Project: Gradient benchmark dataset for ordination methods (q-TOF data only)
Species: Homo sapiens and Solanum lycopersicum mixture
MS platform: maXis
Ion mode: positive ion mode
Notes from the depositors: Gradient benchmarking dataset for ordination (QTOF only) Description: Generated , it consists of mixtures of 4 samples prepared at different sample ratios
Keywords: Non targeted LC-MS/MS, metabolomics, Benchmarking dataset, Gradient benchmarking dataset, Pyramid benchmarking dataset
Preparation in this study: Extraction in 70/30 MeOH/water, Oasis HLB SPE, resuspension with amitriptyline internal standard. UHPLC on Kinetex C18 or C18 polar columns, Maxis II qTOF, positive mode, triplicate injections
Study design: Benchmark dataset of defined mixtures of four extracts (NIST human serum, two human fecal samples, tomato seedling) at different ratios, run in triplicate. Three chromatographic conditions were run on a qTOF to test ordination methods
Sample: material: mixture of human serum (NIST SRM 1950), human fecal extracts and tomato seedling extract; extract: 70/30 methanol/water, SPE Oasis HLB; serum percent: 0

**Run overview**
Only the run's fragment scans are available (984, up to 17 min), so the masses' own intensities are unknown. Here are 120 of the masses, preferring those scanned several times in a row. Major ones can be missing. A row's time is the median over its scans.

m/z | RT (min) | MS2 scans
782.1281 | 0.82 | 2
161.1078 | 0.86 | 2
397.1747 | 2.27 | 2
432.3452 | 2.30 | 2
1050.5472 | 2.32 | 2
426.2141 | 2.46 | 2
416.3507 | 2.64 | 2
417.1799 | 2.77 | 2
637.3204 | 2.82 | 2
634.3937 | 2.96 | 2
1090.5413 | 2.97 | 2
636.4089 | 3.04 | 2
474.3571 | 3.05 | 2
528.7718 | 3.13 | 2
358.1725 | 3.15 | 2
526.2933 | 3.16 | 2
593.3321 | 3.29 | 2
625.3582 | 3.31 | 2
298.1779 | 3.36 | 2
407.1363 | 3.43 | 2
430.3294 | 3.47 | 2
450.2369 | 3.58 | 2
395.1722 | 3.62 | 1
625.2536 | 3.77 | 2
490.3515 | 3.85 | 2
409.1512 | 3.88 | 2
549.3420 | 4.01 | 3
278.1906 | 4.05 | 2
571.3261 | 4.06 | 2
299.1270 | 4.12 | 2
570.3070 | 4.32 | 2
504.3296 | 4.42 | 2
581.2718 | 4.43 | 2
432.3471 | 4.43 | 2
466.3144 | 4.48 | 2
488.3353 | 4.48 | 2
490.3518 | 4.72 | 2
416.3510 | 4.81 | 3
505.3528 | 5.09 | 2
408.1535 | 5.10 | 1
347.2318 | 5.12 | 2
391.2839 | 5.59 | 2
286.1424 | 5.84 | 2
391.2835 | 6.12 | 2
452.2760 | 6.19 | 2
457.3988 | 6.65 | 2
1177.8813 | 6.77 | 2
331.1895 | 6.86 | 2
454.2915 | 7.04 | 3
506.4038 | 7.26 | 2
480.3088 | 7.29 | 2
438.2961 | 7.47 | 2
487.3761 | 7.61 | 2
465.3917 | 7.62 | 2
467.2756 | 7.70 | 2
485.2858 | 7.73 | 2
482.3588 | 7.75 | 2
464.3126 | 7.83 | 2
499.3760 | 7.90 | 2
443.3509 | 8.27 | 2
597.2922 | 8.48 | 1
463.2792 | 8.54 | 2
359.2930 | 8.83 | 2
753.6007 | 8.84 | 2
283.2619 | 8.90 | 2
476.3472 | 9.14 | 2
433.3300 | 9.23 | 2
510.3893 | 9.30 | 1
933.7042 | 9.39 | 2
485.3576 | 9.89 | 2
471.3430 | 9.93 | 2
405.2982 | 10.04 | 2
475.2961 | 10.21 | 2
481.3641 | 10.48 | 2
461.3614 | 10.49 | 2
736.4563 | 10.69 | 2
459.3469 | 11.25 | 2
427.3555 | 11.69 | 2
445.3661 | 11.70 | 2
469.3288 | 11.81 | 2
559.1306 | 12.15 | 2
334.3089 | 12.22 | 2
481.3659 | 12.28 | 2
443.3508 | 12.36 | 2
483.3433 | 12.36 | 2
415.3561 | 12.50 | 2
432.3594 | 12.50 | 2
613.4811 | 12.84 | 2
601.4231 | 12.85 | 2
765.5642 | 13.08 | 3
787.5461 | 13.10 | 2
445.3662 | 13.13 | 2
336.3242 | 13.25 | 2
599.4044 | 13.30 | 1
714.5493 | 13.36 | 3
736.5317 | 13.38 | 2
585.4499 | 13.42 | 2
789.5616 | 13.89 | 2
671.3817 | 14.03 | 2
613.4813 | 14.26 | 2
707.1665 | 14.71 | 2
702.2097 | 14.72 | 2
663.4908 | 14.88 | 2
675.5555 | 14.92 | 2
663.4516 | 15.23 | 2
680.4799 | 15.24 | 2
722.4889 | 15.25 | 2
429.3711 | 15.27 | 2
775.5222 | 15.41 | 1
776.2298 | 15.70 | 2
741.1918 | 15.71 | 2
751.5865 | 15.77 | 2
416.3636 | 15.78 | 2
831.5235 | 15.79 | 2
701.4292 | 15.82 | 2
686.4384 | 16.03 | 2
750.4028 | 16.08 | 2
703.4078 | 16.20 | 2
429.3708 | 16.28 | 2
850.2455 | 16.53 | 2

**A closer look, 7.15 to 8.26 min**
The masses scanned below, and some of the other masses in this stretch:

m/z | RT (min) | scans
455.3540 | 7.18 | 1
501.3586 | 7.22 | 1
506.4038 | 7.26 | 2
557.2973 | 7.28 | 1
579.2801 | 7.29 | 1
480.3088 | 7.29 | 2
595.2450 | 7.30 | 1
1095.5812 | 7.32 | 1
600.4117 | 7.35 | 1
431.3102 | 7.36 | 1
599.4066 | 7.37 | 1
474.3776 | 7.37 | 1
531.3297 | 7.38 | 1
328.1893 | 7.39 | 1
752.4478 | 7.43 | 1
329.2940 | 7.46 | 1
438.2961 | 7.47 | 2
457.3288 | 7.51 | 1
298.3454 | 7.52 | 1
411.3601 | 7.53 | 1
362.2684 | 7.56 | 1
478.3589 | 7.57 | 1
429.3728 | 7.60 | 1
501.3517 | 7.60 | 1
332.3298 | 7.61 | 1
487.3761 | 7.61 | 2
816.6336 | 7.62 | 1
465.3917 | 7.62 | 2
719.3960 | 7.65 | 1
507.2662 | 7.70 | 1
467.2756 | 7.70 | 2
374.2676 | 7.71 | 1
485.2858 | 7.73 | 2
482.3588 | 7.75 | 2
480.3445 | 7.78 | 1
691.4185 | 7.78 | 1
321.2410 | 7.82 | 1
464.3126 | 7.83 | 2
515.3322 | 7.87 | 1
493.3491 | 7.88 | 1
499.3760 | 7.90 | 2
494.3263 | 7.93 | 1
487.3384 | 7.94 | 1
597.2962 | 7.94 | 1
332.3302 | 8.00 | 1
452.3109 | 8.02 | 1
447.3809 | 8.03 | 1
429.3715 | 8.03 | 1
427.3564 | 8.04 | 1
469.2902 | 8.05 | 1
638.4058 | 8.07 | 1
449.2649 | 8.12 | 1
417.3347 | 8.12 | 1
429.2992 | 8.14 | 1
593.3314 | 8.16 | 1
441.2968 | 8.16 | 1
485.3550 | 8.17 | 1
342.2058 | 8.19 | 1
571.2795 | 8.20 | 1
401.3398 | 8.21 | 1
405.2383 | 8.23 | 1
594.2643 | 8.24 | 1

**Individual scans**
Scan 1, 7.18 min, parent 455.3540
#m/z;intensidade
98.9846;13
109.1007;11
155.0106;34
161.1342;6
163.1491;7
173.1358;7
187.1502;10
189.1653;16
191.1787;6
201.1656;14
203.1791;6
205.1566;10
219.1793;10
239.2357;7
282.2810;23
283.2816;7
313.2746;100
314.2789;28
Ion formula probably C30H47O3+. This scan alone may not settle the call.

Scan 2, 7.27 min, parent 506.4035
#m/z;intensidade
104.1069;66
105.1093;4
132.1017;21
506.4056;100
Formula candidates: C27H56NO7+, score 0.71. Small ions: 104.1069 C5H14NO+.

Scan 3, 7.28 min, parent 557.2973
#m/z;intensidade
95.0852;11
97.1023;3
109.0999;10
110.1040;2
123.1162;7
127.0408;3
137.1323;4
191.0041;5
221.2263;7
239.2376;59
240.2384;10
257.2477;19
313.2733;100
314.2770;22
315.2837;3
A weak lead: SQMG 16:0, C25H48O11S, [M+H]+. (p = 0.66).
Peak formulas, by exact mass: 95.0852 C7H11+ | 123.1162 C9H15+ | 137.1323 C10H17+ | 221.2263 C16H29+ | 239.2376 C16H31O+ | 257.2477 C16H33O2+ | 313.2733 C19H37O3+

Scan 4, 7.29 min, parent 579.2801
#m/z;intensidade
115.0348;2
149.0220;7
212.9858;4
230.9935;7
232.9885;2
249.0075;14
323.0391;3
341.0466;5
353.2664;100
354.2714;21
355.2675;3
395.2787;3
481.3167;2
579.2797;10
Elutes with scan 3, and together they fit one molecule, C25H48O11S, as [M+H]+ there and [M+Na]+ here. Likely the lipid SQMG 16:0 (C25H48O11S, [M+Na]+). (p = 0.89).
Peak formulas, by exact mass: 230.9935 C6H8NaO6S+ | 249.0075 C8H9O7S+ | 579.2797 C25H48NaO11S+ precursor

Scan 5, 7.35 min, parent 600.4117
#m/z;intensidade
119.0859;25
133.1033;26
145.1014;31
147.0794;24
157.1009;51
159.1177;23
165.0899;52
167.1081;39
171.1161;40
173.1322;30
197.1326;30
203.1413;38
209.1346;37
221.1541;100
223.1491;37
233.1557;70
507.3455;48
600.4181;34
The ion is C40H55O4+. (p = 0.91) Likely class: Prenol lipids. The selected precursor is its M+1 isotope peak.

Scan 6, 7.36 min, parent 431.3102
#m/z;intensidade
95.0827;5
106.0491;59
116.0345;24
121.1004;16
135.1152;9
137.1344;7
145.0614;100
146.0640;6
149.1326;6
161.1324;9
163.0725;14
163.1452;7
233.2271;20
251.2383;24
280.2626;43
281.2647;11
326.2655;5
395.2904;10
Ion C22H43N2O6+, likely [M+H]+ of C22H42N2O6; structure open. (p = 0.98). Likely class: Carboxylic acids and derivatives.
Peak formulas, by exact mass: 106.0491 C3H8NO3+ | 116.0345 C4H6NO3+ | 121.1004 C9H13+ | 145.0614 C5H9N2O3+ | 149.1326 C11H17+ | 161.1324 C12H17+ | 233.2271 C17H29+ | 280.2626 C18H34NO+ | 395.2904 C22H39N2O4+ loss of 2 H2O
Possible structures for C22H42N2O6 [M+H]+ (probability): 0.53 N-3-hydroxy-13-methyl-hexadecanoyl glycyl-serine, CC(C)CCCCCCCCCCCC(O)CC(=O)NCC(=O)NC(CO)C(=O)O | 0.04 CCCCCCCCCCCCCCC(O)CC(=O)NCC(=O)NC(CO)C(=O)O (in silico) | 0.43 other

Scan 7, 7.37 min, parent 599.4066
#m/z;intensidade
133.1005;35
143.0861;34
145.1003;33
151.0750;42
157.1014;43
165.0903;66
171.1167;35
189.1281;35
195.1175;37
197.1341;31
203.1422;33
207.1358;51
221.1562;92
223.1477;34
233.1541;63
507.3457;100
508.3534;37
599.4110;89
The ion is C40H55O4+. (p = 0.96). Likely class: Prenol lipids.
Peak formulas, by exact mass: 133.1005 C10H13+ | 143.0861 C11H11+ | 145.1003 C11H13+ | 151.0750 C9H11O2+ | 157.1014 C12H13+ | 165.0903 C10H13O2+ | 171.1167 C13H15+ | 189.1281 C13H17O+ | 195.1175 C15H15+ | 203.1422 C14H19O+ | 223.1477 C17H19+ | 233.1541 C15H21O2+ | 507.3457 C33H47O4+ loss of C7H8 | 508.3534 C33H48O4+• | 599.4110 C40H55O4+ precursor

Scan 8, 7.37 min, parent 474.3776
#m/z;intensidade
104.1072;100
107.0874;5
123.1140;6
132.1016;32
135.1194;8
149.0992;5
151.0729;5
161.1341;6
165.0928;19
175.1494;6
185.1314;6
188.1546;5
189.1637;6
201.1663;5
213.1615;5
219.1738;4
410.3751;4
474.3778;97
Ion formula probably C26H52NO6+. This scan alone may not settle the call. (p = 0.82).
Peak formulas, by exact mass: 104.1072 C5H14NO+ | 132.1016 C6H14NO2+ | 185.1314 C14H17+ | 189.1637 C14H21+ | 219.1738 C15H23O+ | 474.3778 C26H52NO6+ precursor

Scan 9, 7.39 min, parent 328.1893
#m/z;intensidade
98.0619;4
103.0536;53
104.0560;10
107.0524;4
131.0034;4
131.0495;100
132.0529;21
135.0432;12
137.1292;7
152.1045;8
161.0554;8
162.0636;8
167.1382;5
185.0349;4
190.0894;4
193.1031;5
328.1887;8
The ion is C20H26NO3+. (p = 0.93). Likely class: Benzodioxoles. This scan alone may not settle the call.
Peak formulas, by exact mass: 103.0536 C8H7+ | 131.0495 C9H7O+ | 135.0432 C8H7O2+ | 328.1887 C20H26NO3+ precursor

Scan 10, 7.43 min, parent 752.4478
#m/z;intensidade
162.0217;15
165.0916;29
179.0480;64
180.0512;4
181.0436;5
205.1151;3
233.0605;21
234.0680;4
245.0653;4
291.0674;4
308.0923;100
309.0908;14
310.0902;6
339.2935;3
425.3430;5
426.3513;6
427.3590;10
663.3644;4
Ion C39H66N3O9S+, likely [M+H]+ of C39H65N3O9S; structure open. (p = 0.81).
Peak formulas, by exact mass: 162.0217 C5H8NO3S+ | 165.0916 C10H13O2+ | 181.0436 C8H9N2OS+ | 234.0680 C11H12N3OS+ | 245.0653 C10H13O7+ | 426.3513 C24H48N3OS+

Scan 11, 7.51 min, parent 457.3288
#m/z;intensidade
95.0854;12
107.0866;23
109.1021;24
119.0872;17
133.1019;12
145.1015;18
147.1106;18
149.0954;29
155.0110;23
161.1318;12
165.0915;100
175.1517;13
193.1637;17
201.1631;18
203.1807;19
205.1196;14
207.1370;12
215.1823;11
Ion formula probably C29H45O4+.

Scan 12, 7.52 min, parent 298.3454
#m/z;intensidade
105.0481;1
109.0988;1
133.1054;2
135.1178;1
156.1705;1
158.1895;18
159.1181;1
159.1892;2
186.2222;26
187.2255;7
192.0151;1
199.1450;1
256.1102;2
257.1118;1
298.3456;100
Ion formula probably C20H44N+. The call may need more than this one scan. (p = 0.56).
Peak formulas, by exact mass: 158.1895 C10H24N+ | 186.2222 C12H28N+ | 298.3456 C20H44N+ precursor

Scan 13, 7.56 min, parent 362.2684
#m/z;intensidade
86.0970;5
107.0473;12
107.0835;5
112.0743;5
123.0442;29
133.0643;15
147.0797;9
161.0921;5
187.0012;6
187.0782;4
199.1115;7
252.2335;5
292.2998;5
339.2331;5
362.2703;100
The ion is C22H36NO3+. (p = 0.92).
Peak formulas, by exact mass: 86.0970 C5H12N+ | 123.0442 C7H7O2+ | 133.0643 C9H9O+ | 147.0797 C10H11O+ | 199.1115 C14H15O+ | 362.2703 C22H36NO3+ precursor

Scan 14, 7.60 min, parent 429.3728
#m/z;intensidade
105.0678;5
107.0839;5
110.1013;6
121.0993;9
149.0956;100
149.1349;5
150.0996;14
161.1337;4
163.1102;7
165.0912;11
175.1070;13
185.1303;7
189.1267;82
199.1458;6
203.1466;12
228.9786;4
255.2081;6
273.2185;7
Ion formula probably C29H49O2+. This scan alone may not settle the call. (p = 0.86).
Peak formulas, by exact mass: 149.0956 C10H13O+ | 165.0912 C10H13O2+ | 189.1267 C13H17O+

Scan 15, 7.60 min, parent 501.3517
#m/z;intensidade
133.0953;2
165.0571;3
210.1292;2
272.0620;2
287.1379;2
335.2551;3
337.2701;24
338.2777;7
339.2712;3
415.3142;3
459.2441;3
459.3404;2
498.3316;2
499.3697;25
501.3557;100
Ion formula probably C29H50NaO5+. Another ion of the same compound would help confirm this.

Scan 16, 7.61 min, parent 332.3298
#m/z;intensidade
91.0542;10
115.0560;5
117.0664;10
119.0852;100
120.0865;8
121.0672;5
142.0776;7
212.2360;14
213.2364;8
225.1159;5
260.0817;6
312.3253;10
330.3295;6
[M]+ of C23H42N; a weak lead is dodecyl-[(4-ethylphenyl)methyl]-dimethylazanium, CCCCCCCCCCCC[N+](C)(C)Cc1ccc(CC)cc1 or something close to it. (p = 0.67). Likely class: Benzene and substituted derivatives. This scan alone may not settle the call.
Peak formulas, by exact mass: 91.0542 C7H7+ | 119.0852 C9H11+ | 212.2360 C14H30N+

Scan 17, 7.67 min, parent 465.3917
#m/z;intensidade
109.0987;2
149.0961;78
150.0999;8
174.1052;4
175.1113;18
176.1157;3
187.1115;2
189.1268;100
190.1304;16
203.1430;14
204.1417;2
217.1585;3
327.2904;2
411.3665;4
Ion C29H53O4+, likely [M+H]+ of C29H52O4; structure open. (p = 0.77).
Peak formulas, by exact mass: 149.0961 C10H13O+ | 175.1113 C12H15O+ | 189.1268 C13H17O+ | 203.1430 C14H19O+

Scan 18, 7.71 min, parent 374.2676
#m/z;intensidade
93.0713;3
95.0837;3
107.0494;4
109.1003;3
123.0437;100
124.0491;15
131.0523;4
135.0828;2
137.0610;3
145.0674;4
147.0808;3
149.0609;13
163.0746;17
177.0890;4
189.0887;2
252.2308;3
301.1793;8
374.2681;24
The ion is C23H36NO3+. (p = 1.00). Likely class: Phenols.
Peak formulas, by exact mass: 107.0494 C7H7O+ | 123.0437 C7H7O2+ | 163.0746 C10H11O2+ | 301.1793 C19H25O3+ loss of C4H11N | 374.2681 C23H36NO3+ precursor

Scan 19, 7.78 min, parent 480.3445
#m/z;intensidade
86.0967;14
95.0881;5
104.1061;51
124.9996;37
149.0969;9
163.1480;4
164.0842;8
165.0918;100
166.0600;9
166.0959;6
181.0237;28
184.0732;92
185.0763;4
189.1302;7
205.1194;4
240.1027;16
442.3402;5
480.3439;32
Ion C24H51NO6P+, likely [M+H]+ of C24H50NO6P; structure open. (p = 0.90). Likely class: Glycerophospholipids.
Peak formulas, by exact mass: 86.0967 C5H12N+ | 104.1061 C5H14NO+ | 124.9996 C2H6O4P+ | 149.0969 C10H13O+ | 184.0732 C5H15NO4P+ | 480.3439 C24H51NO6P+ precursor

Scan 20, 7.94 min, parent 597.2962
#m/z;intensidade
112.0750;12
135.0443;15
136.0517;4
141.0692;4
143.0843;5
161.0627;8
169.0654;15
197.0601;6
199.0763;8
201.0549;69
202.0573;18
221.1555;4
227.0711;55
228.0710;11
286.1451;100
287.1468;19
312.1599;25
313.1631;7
Ion C36H41N2O6+, likely [M+H]+ of C36H40N2O6; structure open. (p = 0.96). Likely class: Benzodioxoles.
Peak formulas, by exact mass: 112.0750 C6H10NO+ | 135.0443 C8H7O2+ | 141.0692 C11H9+ | 169.0654 C12H9O+ | 197.0601 C13H9O2+ | 201.0549 C12H9O3+ | 227.0711 C14H11O3+ | 286.1451 C20H18N2+• | 312.1599 C19H22NO3+
Possible structures for C36H40N2O6 [M+H]+ (probability): 0.10 O=C(C=CC1C(C=Cc2ccc3c(c2)OCO3)C(C=Cc2ccc3c(c2)OCO3)C1C(=O)N1CCCCC1)N1CCCCC1 | 0.08 O=C(C=CC1C(C=Cc2ccc3c(c2)OCO3)C(C=CC(=O)N2CCCCC2)C1c1ccc2c(c1)OCO2)N1CCCCC1 (in silico) | 0.06 Pipercyclobutanamide B, O=C(C=CC1C(C=CC=Cc2ccc3c(c2)OCO3)C(C(=O)N2CCCCC2)C1c1ccc2c(c1)OCO2)N1CCCCC1 | 0.76 other

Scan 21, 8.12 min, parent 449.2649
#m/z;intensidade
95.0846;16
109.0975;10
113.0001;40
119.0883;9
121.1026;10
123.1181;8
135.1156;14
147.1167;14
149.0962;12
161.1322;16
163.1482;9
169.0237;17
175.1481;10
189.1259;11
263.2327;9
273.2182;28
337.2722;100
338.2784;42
[M+H]+ of C22H41O7P; a weak lead is CCCCCC=CCC=CCCCCCCCC(=O)OCC(O)COP(=O)(O)OC or something close to it. (p = 0.52). Likely class: Glycerophospholipids. This scan alone may not settle the call.
Peak formulas, by exact mass: 95.0846 C7H11+ | 113.0001 CH6O4P+ | 147.1167 C11H15+ | 149.0962 C10H13O+ | 161.1322 C12H17+ | 163.1482 C12H19+ | 175.1481 C13H19+ | 337.2722 C21H37O3+
Possible structures for C22H41O7P [M+H]+ (probability): 0.40 CCCCCC=CCC=CCCCCCCCC(=O)OCC(O)COP(=O)(O)OC | 0.04 CCCCCC=CCC=CCCCCCCCC(=O)OC(CO)COP(=O)(O)OC (in silico) | 0.56 other

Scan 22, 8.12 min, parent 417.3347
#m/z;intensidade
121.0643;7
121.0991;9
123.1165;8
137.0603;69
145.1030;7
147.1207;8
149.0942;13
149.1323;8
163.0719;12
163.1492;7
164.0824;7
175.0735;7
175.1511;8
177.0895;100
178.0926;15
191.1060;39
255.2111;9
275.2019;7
The ion is C27H45O3+.

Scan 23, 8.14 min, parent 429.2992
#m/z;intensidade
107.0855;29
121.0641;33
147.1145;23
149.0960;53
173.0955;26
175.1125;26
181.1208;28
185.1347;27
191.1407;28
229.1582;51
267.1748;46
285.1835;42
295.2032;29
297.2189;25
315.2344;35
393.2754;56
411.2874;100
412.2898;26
Ion C27H41O4+, likely [M+H]+ of C27H40O4; structure open.

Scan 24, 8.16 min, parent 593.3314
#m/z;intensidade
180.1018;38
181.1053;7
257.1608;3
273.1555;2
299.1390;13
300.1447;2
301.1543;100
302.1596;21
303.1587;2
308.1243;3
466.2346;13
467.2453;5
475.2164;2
Ion C33H45N4O6+, likely [M+H]+ of C33H44N4O6; structure open. (p = 0.96). Likely class: Tetrapyrroles and derivatives.
Peak formulas, by exact mass: 180.1018 C10H14NO2+ | 299.1390 C17H19N2O3+ | 301.1543 C17H21N2O3+

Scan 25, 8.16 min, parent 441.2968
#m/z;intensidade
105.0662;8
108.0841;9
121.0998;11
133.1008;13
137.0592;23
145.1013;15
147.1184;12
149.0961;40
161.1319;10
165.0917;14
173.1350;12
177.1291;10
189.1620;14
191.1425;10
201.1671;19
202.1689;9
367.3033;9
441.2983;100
Ion formula probably C26H42NaO4+. This scan alone may not settle the call.

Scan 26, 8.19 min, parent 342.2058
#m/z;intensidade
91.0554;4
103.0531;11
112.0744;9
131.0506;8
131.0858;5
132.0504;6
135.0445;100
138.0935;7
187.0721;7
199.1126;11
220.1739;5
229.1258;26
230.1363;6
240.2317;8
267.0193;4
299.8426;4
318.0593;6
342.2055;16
The ion is C21H28NO3+. (p = 0.99). Likely class: Benzodioxoles.
Peak formulas, by exact mass: 131.0858 C10H11+ | 135.0445 C8H7O2+ | 199.1126 C14H15O+ | 342.2055 C21H28NO3+ precursor

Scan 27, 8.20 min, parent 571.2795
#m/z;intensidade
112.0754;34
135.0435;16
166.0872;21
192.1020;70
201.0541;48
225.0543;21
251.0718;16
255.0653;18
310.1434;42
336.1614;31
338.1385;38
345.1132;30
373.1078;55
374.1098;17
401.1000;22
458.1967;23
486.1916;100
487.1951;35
[M+H]+ of C34H38N2O6; a weak lead is O=C(C1C=CC(c2ccc3c(c2)OCO3)C(C=Cc2ccc3c(c2)OCO3)C1C(=O)N1CCCCC1)N1CCCCC1 or something close to it. (p = 0.51). Likely class: Benzodioxoles.
Peak formulas, by exact mass: 112.0754 C6H10NO+ | 135.0435 C8H7O2+ | 192.1020 C11H14NO2+ | 201.0541 C12H9O3+ | 225.0543 C14H9O3+ | 255.0653 C15H11O4+ | 310.1434 C19H20NO3+ | 336.1614 C24H20N2+• | 338.1385 C20H20NO4+ | 345.1132 C22H17O4+ | 373.1078 C23H17O5+ | 401.1000 C24H17O6+ | 458.1967 C28H28NO5+ | 486.1916 C29H28NO6+ loss of C5H11N
Possible structures for C34H38N2O6 [M+H]+ (probability): 0.21 O=C(C1C=CC(c2ccc3c(c2)OCO3)C(C=Cc2ccc3c(c2)OCO3)C1C(=O)N1CCCCC1)N1CCCCC1 | 0.13 O=C(C1C=CC(c2ccc3c(c2)OCO3)C(C(=O)N2CCCCC2)C1C=Cc1ccc2c(c1)OCO2)N1CCCCC1 | 0.05 Pipercyclobutanamide A(rel), O=C(C=CC1C(C=Cc2ccc3c(c2)OCO3)C(C(=O)N2CCCCC2)C1c1ccc2c(c1)OCO2)N1CCCCC1 | 0.05 O=C(C=CC1C(c2ccc3c(c2)OCO3)C=CC(C(=O)N2CCCCC2)C1c1ccc2c(c1)OCO2)N1CCCCC1 | 0.03 O=C(C1C(C=Cc2ccc3c(c2)OCO3)C(C=Cc2ccc3c(c2)OCO3)C1C(=O)N1CCCCC1)N1CCCCC1 | 0.53 other

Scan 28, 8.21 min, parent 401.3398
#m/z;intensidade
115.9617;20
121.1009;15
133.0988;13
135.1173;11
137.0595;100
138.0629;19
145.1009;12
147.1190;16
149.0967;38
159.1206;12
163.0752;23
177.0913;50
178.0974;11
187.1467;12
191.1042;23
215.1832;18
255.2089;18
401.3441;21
The ion is C27H45O2+. (p = 0.98).
Peak formulas, by exact mass: 121.1009 C9H13+ | 135.1173 C10H15+ | 137.0595 C8H9O2+ | 145.1009 C11H13+ | 149.0967 C10H13O+ | 163.0752 C10H11O2+ | 177.0913 C11H13O2+ | 255.2089 C19H27+ | 401.3441 C27H45O2+ precursor
Possible structures for C27H44O2 [M+H]+ (probability): 0.21 CC(=CCCC(C)CCCC1(C)CCc2cc(O)cc(C)c2O1)CCCC(C)C | 0.09 CC(=CCCC1(C)CCc2cc(O)cc(C)c2O1)CCCC(C)CCCC(C)C | 0.07 Cc1cc(O)cc2c1OC(C)(C=CCC(C)CCCC(C)CCCC(C)C)CC2 | 0.03 CC(C)=CCCC(C)CCCC(C)CCCC1(C)CCc2cc(O)cc(C)c2O1 | 0.60 other

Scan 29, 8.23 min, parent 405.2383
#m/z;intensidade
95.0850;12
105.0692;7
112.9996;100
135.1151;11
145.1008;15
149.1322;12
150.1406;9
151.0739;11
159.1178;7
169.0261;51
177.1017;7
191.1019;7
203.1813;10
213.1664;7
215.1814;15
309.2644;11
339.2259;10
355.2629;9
Small ions: 149.1322 C11H17+, 145.1008 C11H13+, 105.0692 C8H9+, 95.0850 C7H11+.

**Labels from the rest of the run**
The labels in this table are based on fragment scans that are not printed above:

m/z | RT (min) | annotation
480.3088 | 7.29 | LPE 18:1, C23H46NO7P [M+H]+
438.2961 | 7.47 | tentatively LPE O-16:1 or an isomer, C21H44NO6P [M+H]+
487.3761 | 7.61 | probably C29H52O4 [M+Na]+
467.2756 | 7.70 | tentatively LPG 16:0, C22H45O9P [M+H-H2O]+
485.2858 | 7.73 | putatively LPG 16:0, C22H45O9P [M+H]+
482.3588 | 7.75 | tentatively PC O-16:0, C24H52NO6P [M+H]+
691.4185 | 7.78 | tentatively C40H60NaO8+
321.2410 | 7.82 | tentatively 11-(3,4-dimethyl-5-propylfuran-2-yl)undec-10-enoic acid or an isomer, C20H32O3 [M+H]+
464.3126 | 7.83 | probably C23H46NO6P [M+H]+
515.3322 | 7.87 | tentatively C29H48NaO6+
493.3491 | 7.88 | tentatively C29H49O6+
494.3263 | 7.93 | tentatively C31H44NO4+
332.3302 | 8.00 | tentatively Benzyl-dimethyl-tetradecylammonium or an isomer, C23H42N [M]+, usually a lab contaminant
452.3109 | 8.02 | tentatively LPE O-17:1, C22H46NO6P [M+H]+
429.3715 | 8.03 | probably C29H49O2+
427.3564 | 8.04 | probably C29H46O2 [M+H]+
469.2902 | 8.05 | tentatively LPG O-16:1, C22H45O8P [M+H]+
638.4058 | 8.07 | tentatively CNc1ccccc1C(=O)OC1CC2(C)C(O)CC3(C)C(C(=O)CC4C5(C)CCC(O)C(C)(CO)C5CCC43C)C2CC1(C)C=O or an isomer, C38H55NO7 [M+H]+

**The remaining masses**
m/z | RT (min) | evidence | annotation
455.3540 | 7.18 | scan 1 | tentatively C30H47O3+
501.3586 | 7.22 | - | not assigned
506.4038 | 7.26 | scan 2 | not assigned
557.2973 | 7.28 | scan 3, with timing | probably [M+H]+ of the molecule that gives 579.2801 (likely SQMG 16:0)
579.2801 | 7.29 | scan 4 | likely SQMG 16:0, C25H48O11S [M+Na]+
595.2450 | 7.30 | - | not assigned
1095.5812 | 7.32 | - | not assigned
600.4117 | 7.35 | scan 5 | perhaps an isotope peak of C40H55O4+
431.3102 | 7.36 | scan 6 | probably C22H42N2O6 [M+H]+
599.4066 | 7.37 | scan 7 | C40H55O4+
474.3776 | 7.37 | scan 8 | tentatively C26H52NO6+
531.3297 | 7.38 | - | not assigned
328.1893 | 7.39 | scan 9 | probably C20H26NO3+
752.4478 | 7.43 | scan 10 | probably C39H65N3O9S [M+H]+
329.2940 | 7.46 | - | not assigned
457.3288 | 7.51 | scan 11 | tentatively C29H45O4+
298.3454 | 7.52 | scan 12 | tentatively C20H44N+
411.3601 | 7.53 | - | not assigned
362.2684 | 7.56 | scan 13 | C22H36NO3+
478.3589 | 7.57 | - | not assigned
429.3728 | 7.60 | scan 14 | tentatively C29H49O2+
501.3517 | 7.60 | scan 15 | tentatively C29H50NaO5+
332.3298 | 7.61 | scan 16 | tentatively dodecyl-[(4-ethylphenyl)methyl]-dimethylazanium or an isomer, C23H42N [M]+, usually a lab contaminant
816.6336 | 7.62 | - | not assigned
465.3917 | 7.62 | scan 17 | probably C29H52O4 [M+H]+
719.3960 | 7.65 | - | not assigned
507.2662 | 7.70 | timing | probably [M+Na]+ of the molecule that gives 485.2858 (putatively LPG 16:0)
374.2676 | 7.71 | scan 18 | C23H36NO3+
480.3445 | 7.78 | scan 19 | probably C24H50NO6P [M+H]+
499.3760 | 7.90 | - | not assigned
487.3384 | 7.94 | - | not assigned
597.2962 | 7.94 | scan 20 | probably C36H40N2O6 [M+H]+
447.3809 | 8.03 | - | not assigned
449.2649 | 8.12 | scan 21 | tentatively CCCCCC=CCC=CCCCCCCCC(=O)OCC(O)COP(=O)(O)OC or an isomer, C22H41O7P [M+H]+
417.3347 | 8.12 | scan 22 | probably C27H45O3+
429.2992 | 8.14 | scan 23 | probably C27H40O4 [M+H]+
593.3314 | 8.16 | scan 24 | probably C33H44N4O6 [M+H]+
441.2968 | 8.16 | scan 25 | tentatively C26H42NaO4+
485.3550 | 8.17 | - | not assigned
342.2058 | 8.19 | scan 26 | C21H28NO3+
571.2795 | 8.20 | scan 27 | tentatively O=C(C1C=CC(c2ccc3c(c2)OCO3)C(C=Cc2ccc3c(c2)OCO3)C1C(=O)N1CCCCC1)N1CCCCC1 or an isomer, C34H38N2O6 [M+H]+
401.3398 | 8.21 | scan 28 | C27H45O2+
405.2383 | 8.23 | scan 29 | not assigned
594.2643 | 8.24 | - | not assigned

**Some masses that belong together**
- At 7.29 min, 2 masses probably come from one molecule, likely SQMG 16:0 (C25H48O11S): 579.2801 [M+Na]+ and 557.2973 [M+H]+.
- At 7.73 min, 2 masses probably come from one molecule, putatively LPG 16:0 (C22H45O9P): 485.2858 [M+H]+ and 507.2662 [M+Na]+.